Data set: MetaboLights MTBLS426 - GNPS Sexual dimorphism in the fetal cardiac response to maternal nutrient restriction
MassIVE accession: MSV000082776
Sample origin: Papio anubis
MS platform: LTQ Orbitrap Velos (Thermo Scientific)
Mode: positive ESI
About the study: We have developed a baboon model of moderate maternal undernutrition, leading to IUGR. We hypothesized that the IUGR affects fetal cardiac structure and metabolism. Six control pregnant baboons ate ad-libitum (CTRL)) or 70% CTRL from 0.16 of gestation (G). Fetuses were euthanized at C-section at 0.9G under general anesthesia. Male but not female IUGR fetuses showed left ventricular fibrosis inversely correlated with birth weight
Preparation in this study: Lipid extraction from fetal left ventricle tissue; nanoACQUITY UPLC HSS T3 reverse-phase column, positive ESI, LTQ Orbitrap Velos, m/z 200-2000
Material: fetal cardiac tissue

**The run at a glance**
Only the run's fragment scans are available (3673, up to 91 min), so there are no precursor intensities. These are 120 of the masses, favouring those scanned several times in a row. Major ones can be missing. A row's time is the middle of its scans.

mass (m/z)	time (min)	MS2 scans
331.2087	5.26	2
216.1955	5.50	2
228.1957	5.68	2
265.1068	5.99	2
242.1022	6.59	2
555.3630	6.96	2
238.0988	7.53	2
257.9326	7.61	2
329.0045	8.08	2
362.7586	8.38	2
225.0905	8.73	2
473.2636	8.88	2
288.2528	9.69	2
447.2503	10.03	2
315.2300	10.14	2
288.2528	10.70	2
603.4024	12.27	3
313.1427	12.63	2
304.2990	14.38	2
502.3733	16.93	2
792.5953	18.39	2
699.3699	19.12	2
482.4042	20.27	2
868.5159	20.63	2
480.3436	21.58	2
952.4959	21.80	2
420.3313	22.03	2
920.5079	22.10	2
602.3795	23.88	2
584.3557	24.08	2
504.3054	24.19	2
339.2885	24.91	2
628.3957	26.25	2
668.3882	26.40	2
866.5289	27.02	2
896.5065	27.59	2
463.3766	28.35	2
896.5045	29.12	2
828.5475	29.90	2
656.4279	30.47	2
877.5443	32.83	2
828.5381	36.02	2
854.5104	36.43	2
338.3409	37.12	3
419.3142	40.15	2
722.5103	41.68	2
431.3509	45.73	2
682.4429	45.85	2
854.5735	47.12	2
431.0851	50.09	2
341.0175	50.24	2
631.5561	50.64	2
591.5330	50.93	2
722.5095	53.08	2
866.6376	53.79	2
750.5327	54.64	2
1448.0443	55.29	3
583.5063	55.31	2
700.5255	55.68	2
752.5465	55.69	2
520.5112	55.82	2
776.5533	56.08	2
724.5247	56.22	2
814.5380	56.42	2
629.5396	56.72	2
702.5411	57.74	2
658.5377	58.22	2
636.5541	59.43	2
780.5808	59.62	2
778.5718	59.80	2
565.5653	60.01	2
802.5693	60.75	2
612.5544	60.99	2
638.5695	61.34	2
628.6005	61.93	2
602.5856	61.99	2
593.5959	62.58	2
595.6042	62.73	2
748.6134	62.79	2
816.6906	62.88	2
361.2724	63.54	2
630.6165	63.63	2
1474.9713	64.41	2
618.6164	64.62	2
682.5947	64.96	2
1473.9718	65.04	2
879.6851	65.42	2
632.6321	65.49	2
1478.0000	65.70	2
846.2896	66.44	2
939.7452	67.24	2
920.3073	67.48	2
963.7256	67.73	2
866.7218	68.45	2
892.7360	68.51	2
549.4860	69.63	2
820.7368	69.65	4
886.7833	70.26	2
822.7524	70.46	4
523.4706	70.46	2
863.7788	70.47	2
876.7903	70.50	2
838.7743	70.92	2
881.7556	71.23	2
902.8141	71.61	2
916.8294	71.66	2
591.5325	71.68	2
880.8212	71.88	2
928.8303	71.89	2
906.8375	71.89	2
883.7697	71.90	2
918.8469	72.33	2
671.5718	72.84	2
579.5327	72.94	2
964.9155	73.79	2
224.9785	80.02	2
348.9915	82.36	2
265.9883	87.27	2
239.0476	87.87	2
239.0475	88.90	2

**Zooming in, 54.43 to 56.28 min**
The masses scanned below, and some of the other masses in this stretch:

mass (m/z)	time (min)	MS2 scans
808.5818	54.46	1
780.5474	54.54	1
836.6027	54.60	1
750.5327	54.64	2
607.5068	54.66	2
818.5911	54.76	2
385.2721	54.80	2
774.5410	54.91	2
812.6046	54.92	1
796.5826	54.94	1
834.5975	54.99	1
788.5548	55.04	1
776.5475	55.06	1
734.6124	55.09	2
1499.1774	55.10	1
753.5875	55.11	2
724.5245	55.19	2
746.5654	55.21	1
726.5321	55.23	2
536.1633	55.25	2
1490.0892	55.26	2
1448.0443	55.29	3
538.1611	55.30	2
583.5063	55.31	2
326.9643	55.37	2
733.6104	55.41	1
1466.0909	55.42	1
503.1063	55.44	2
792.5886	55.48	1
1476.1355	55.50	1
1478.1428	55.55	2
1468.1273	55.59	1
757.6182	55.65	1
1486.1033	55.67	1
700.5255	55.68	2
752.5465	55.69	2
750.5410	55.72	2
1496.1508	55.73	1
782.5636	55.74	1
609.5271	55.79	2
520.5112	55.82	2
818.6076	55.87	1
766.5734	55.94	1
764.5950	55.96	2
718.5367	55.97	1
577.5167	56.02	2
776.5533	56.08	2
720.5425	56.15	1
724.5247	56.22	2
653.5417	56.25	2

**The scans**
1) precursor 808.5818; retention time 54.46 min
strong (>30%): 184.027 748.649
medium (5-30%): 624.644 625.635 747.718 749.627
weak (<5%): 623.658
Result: Best ion formula, uncertain: C46H83NO8P+. Much of the strong signal is not assigned to this ion.

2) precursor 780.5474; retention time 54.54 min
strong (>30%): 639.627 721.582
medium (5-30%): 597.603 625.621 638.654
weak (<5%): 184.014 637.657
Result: Best ion formula, uncertain: C42H80NNaO8P+.

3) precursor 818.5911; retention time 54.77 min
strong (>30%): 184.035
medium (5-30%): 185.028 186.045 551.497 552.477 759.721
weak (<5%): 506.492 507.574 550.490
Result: Best ion formula, uncertain: C44H85NO10P+. A better scan would help confirm this.

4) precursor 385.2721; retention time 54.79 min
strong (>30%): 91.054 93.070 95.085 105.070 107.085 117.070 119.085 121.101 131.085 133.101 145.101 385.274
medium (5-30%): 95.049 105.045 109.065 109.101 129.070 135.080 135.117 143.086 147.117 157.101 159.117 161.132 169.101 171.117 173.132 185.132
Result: Composition C25H37O3+; not identified further. Confidence 1.00.
Peaks: m/z 91.054 C7H7+; m/z 93.070 C7H9+; m/z 95.049 C6H7O+; m/z 95.085 C7H11+; m/z 105.070 C8H9+; m/z 107.085 C8H11+; m/z 109.065 C7H9O+; m/z 109.101 C8H13+; m/z 117.070 C9H9+; m/z 119.085 C9H11+; m/z 121.101 C9H13+; m/z 129.070 C10H9+; m/z 131.085 C10H11+; m/z 133.101 C10H13+; m/z 135.080 C9H11O+; m/z 135.117 C10H15+; m/z 143.086 C11H11+; m/z 145.101 C11H13+; m/z 147.117 C11H15+; m/z 157.101 C12H13+; m/z 159.117 C12H15+; m/z 161.132 C12H17+; m/z 169.101 C13H13+; m/z 171.117 C13H15+; m/z 173.132 C13H17+; m/z 185.132 C14H17+; m/z 385.274 C25H37O3+ (precursor)

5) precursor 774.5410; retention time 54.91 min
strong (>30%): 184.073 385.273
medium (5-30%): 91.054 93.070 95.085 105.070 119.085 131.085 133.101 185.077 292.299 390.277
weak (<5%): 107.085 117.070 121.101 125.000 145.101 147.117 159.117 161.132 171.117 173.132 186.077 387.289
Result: Composition C45H77NO7P+; not identified further. Confidence 0.99.
Peaks: m/z 91.054 C7H7+; m/z 93.070 C7H9+; m/z 95.085 C7H11+; m/z 105.070 C8H9+; m/z 107.085 C8H11+; m/z 117.070 C9H9+; m/z 119.085 C9H11+; m/z 131.085 C10H11+; m/z 133.101 C10H13+; m/z 145.101 C11H13+; m/z 184.073 C5H15NO4P+; m/z 292.299 C20H38N+; m/z 385.273 C25H37O3+; m/z 390.277 C20H41NO4P+

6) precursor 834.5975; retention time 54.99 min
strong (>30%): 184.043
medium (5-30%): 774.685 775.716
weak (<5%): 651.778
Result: Best ion formula, uncertain: C48H85NO8P+. Confidence 0.72.

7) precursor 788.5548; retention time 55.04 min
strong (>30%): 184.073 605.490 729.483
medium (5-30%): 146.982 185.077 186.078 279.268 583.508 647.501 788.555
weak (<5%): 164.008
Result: [M+Na]+ of PC O-36:5, C44H80NO7P. Confidence 0.90.
Peaks: m/z 146.982 C2H5NaO4P+; m/z 279.268 C19H35O+; m/z 729.483 C41H71NaO7P+ loss of C3H9N; m/z 788.555 C44H80NNaO7P+ (precursor)

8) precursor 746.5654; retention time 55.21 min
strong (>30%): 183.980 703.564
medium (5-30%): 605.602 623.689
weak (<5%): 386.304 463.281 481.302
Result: Tentatively the lipid PC 33:1 (C41H80NO8P, [M+H]+). Confidence 0.59.
Peaks: m/z 386.304 C25H40NO2+; m/z 703.564 C40H80O7P+ loss of HNCO

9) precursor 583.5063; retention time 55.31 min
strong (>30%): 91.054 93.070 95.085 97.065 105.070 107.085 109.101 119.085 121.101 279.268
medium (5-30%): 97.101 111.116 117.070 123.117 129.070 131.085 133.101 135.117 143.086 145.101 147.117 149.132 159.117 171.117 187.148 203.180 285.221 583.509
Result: Best ion formula, uncertain: C39H67O3+. Confidence 0.51.
Peaks: m/z 91.054 C7H7+; m/z 93.070 C7H9+; m/z 95.085 C7H11+; m/z 97.065 C6H9O+; m/z 97.101 C7H13+; m/z 105.070 C8H9+; m/z 107.085 C8H11+; m/z 109.101 C8H13+; m/z 111.116 C8H15+; m/z 117.070 C9H9+; m/z 119.085 C9H11+; m/z 121.101 C9H13+; m/z 123.117 C9H15+; m/z 129.070 C10H9+; m/z 131.085 C10H11+; m/z 133.101 C10H13+; m/z 135.117 C10H15+; m/z 143.086 C11H11+; m/z 145.101 C11H13+; m/z 147.117 C11H15+; m/z 149.132 C11H17+; m/z 159.117 C12H15+; m/z 171.117 C13H15+; m/z 187.148 C14H19+; m/z 203.180 C15H23+; m/z 279.268 C19H35O+; m/z 285.221 C20H29O+; m/z 583.509 C39H67O3+ (precursor)

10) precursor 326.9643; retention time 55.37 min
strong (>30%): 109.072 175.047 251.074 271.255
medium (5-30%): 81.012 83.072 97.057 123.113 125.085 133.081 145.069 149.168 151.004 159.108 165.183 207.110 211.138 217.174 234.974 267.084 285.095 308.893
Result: Likely inorganic or metal-containing ion. A better scan would help confirm this. Confidence 0.78.

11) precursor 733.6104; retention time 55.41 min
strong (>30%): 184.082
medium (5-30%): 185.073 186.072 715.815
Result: Best ion formula, uncertain: C41H84N2O6P+. The selected precursor is its M+2 isotope peak.

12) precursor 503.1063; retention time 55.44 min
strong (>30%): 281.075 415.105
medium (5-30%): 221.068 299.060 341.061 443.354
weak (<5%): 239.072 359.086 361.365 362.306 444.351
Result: Likely siloxane background ion. A better scan would help confirm this. Confidence 0.93.

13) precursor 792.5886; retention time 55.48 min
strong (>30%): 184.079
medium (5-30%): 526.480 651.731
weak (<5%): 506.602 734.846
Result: Best ion formula, uncertain: C46H83NO7P+. Much of the strong signal is not assigned to this ion.

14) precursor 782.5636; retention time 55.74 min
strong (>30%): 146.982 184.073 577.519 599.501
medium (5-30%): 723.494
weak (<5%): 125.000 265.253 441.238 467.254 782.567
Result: Composition C42H82NNaO8P+; not identified further. Confidence 0.97.
Peaks: m/z 146.982 C2H5NaO4P+; m/z 723.494 C39H73NaO8P+ loss of C3H9N; m/z 782.567 C42H82NNaO8P+ (precursor)

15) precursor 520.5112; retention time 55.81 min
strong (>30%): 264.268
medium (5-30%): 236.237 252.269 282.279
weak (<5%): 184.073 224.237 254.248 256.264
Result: Probably Cer 34:1;O2, C34H67NO3, as [M+H-H2O]+. Confidence 0.73.
Peaks: m/z 236.237 C16H30N+; m/z 252.269 C17H34N+; m/z 264.268 C18H34N+; m/z 282.279 C18H36NO+

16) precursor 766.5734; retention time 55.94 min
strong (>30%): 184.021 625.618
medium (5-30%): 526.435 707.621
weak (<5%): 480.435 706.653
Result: Best ion formula, uncertain: C44H81NO7P+. A better scan would help confirm this. Much of the strong signal is not assigned to this ion.

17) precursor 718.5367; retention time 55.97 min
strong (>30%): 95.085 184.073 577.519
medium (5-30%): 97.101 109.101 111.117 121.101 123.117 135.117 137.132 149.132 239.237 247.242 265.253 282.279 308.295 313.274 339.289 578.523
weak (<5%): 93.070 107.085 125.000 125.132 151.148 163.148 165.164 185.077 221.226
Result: Composition C39H77NO8P+; not identified further. Confidence 1.00.
Peaks: m/z 93.070 C7H9+; m/z 95.085 C7H11+; m/z 97.101 C7H13+; m/z 109.101 C8H13+; m/z 111.117 C8H15+; m/z 121.101 C9H13+; m/z 123.117 C9H15+; m/z 125.000 C2H6O4P+; m/z 135.117 C10H15+; m/z 137.132 C10H17+; m/z 149.132 C11H17+; m/z 151.148 C11H19+; m/z 165.164 C12H21+; m/z 184.073 C5H15NO4P+; m/z 239.237 C16H31O+; m/z 247.242 C18H31+; m/z 265.253 C18H33O+; m/z 282.279 C18H36NO+; m/z 308.295 C20H38NO+; m/z 313.274 C19H37O3+; m/z 339.289 C21H39O3+; m/z 577.519 C37H69O4+

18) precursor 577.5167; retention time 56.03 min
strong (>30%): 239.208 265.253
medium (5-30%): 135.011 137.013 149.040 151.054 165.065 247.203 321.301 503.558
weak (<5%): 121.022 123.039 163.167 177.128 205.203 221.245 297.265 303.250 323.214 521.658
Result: Best ion formula, uncertain: C37H69O4+.

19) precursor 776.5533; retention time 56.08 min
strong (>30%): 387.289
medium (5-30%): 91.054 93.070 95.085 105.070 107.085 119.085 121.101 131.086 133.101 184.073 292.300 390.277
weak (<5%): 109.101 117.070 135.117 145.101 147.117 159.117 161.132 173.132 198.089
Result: Composition C45H79NO7P+; not identified further. Confidence 1.00.
Peaks: m/z 91.054 C7H7+; m/z 93.070 C7H9+; m/z 95.085 C7H11+; m/z 105.070 C8H9+; m/z 107.085 C8H11+; m/z 109.101 C8H13+; m/z 119.085 C9H11+; m/z 121.101 C9H13+; m/z 131.086 C10H11+; m/z 133.101 C10H13+; m/z 135.117 C10H15+; m/z 145.101 C11H13+; m/z 184.073 C5H15NO4P+; m/z 292.300 C20H38N+; m/z 387.289 C25H39O3+

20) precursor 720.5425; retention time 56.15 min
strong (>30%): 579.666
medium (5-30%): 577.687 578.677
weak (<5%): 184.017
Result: Best ion formula, uncertain: C39H77NO8P+. The selected precursor is its M+2 isotope peak.

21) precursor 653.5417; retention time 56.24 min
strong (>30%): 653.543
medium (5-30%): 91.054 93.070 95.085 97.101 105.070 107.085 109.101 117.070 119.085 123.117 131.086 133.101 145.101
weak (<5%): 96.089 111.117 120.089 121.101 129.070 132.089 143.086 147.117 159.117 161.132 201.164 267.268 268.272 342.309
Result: By mass alone: 161.132 C12H17+, 159.117 C12H15+, 147.117 C11H15+, 145.101 C11H13+, 143.086 C11H11+, 133.101 C10H13+, 131.086 C10H11+, 129.070 C10H9+, 123.117 C9H15+, 121.101 C9H13+, 119.085 C9H11+, 117.070 C9H9+, 111.117 C8H15+, 109.101 C8H13+, 107.085 C8H11+, 105.070 C8H9+, 97.101 C7H13+, 95.085 C7H11+, 93.070 C7H9+, 91.054 C7H7+.

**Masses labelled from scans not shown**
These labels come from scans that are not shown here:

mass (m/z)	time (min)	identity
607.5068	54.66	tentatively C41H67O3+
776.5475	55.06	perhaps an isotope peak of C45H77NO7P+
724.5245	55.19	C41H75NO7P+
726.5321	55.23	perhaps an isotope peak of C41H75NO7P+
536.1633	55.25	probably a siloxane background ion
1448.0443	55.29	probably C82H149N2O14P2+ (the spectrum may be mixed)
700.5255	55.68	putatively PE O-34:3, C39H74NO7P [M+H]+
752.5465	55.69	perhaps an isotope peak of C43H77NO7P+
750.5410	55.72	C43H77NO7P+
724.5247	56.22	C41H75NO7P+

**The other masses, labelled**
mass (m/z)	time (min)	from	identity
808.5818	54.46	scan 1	tentatively C46H83NO8P+ (the spectrum may be mixed)
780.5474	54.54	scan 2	tentatively C42H80NNaO8P+
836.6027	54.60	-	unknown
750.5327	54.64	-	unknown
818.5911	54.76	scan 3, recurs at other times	tentatively C44H85NO10P+ (perhaps background, or a peak's tail)
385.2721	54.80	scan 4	C25H37O3+
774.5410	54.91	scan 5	C45H77NO7P+
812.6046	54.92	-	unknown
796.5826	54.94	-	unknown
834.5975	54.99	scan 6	tentatively C48H85NO8P+
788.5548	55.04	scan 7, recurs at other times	PC O-36:5, C44H80NO7P [M+Na]+ (perhaps background, or a peak's tail)
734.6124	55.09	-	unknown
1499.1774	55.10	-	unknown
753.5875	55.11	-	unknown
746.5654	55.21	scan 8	tentatively PC 33:1, C41H80NO8P [M+H]+
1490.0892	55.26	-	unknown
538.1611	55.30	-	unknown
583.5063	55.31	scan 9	tentatively C39H67O3+
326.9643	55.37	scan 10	probably an inorganic or metal-containing ion
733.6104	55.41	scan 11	perhaps an isotope peak of C41H84N2O6P+
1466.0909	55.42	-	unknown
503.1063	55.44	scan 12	probably a siloxane background ion
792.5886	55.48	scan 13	tentatively C46H83NO7P+ (the spectrum may be mixed)
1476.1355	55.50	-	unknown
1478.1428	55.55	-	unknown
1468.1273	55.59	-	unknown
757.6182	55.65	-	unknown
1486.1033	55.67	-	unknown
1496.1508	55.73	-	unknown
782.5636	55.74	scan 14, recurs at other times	C42H82NNaO8P+ (perhaps background, or a peak's tail)
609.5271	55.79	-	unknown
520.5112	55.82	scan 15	likely Cer 34:1;O2, C34H67NO3 [M+H-H2O]+
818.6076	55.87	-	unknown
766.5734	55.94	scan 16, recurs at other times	tentatively C44H81NO7P+ (the spectrum may be mixed) (perhaps background, or a peak's tail)
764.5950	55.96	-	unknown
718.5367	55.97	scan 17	C39H77NO8P+
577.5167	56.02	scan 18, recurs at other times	tentatively C37H69O4+ (perhaps background, or a peak's tail)
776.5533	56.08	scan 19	C45H79NO7P+
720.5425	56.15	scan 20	perhaps an isotope peak of C39H77NO8P+
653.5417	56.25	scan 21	unknown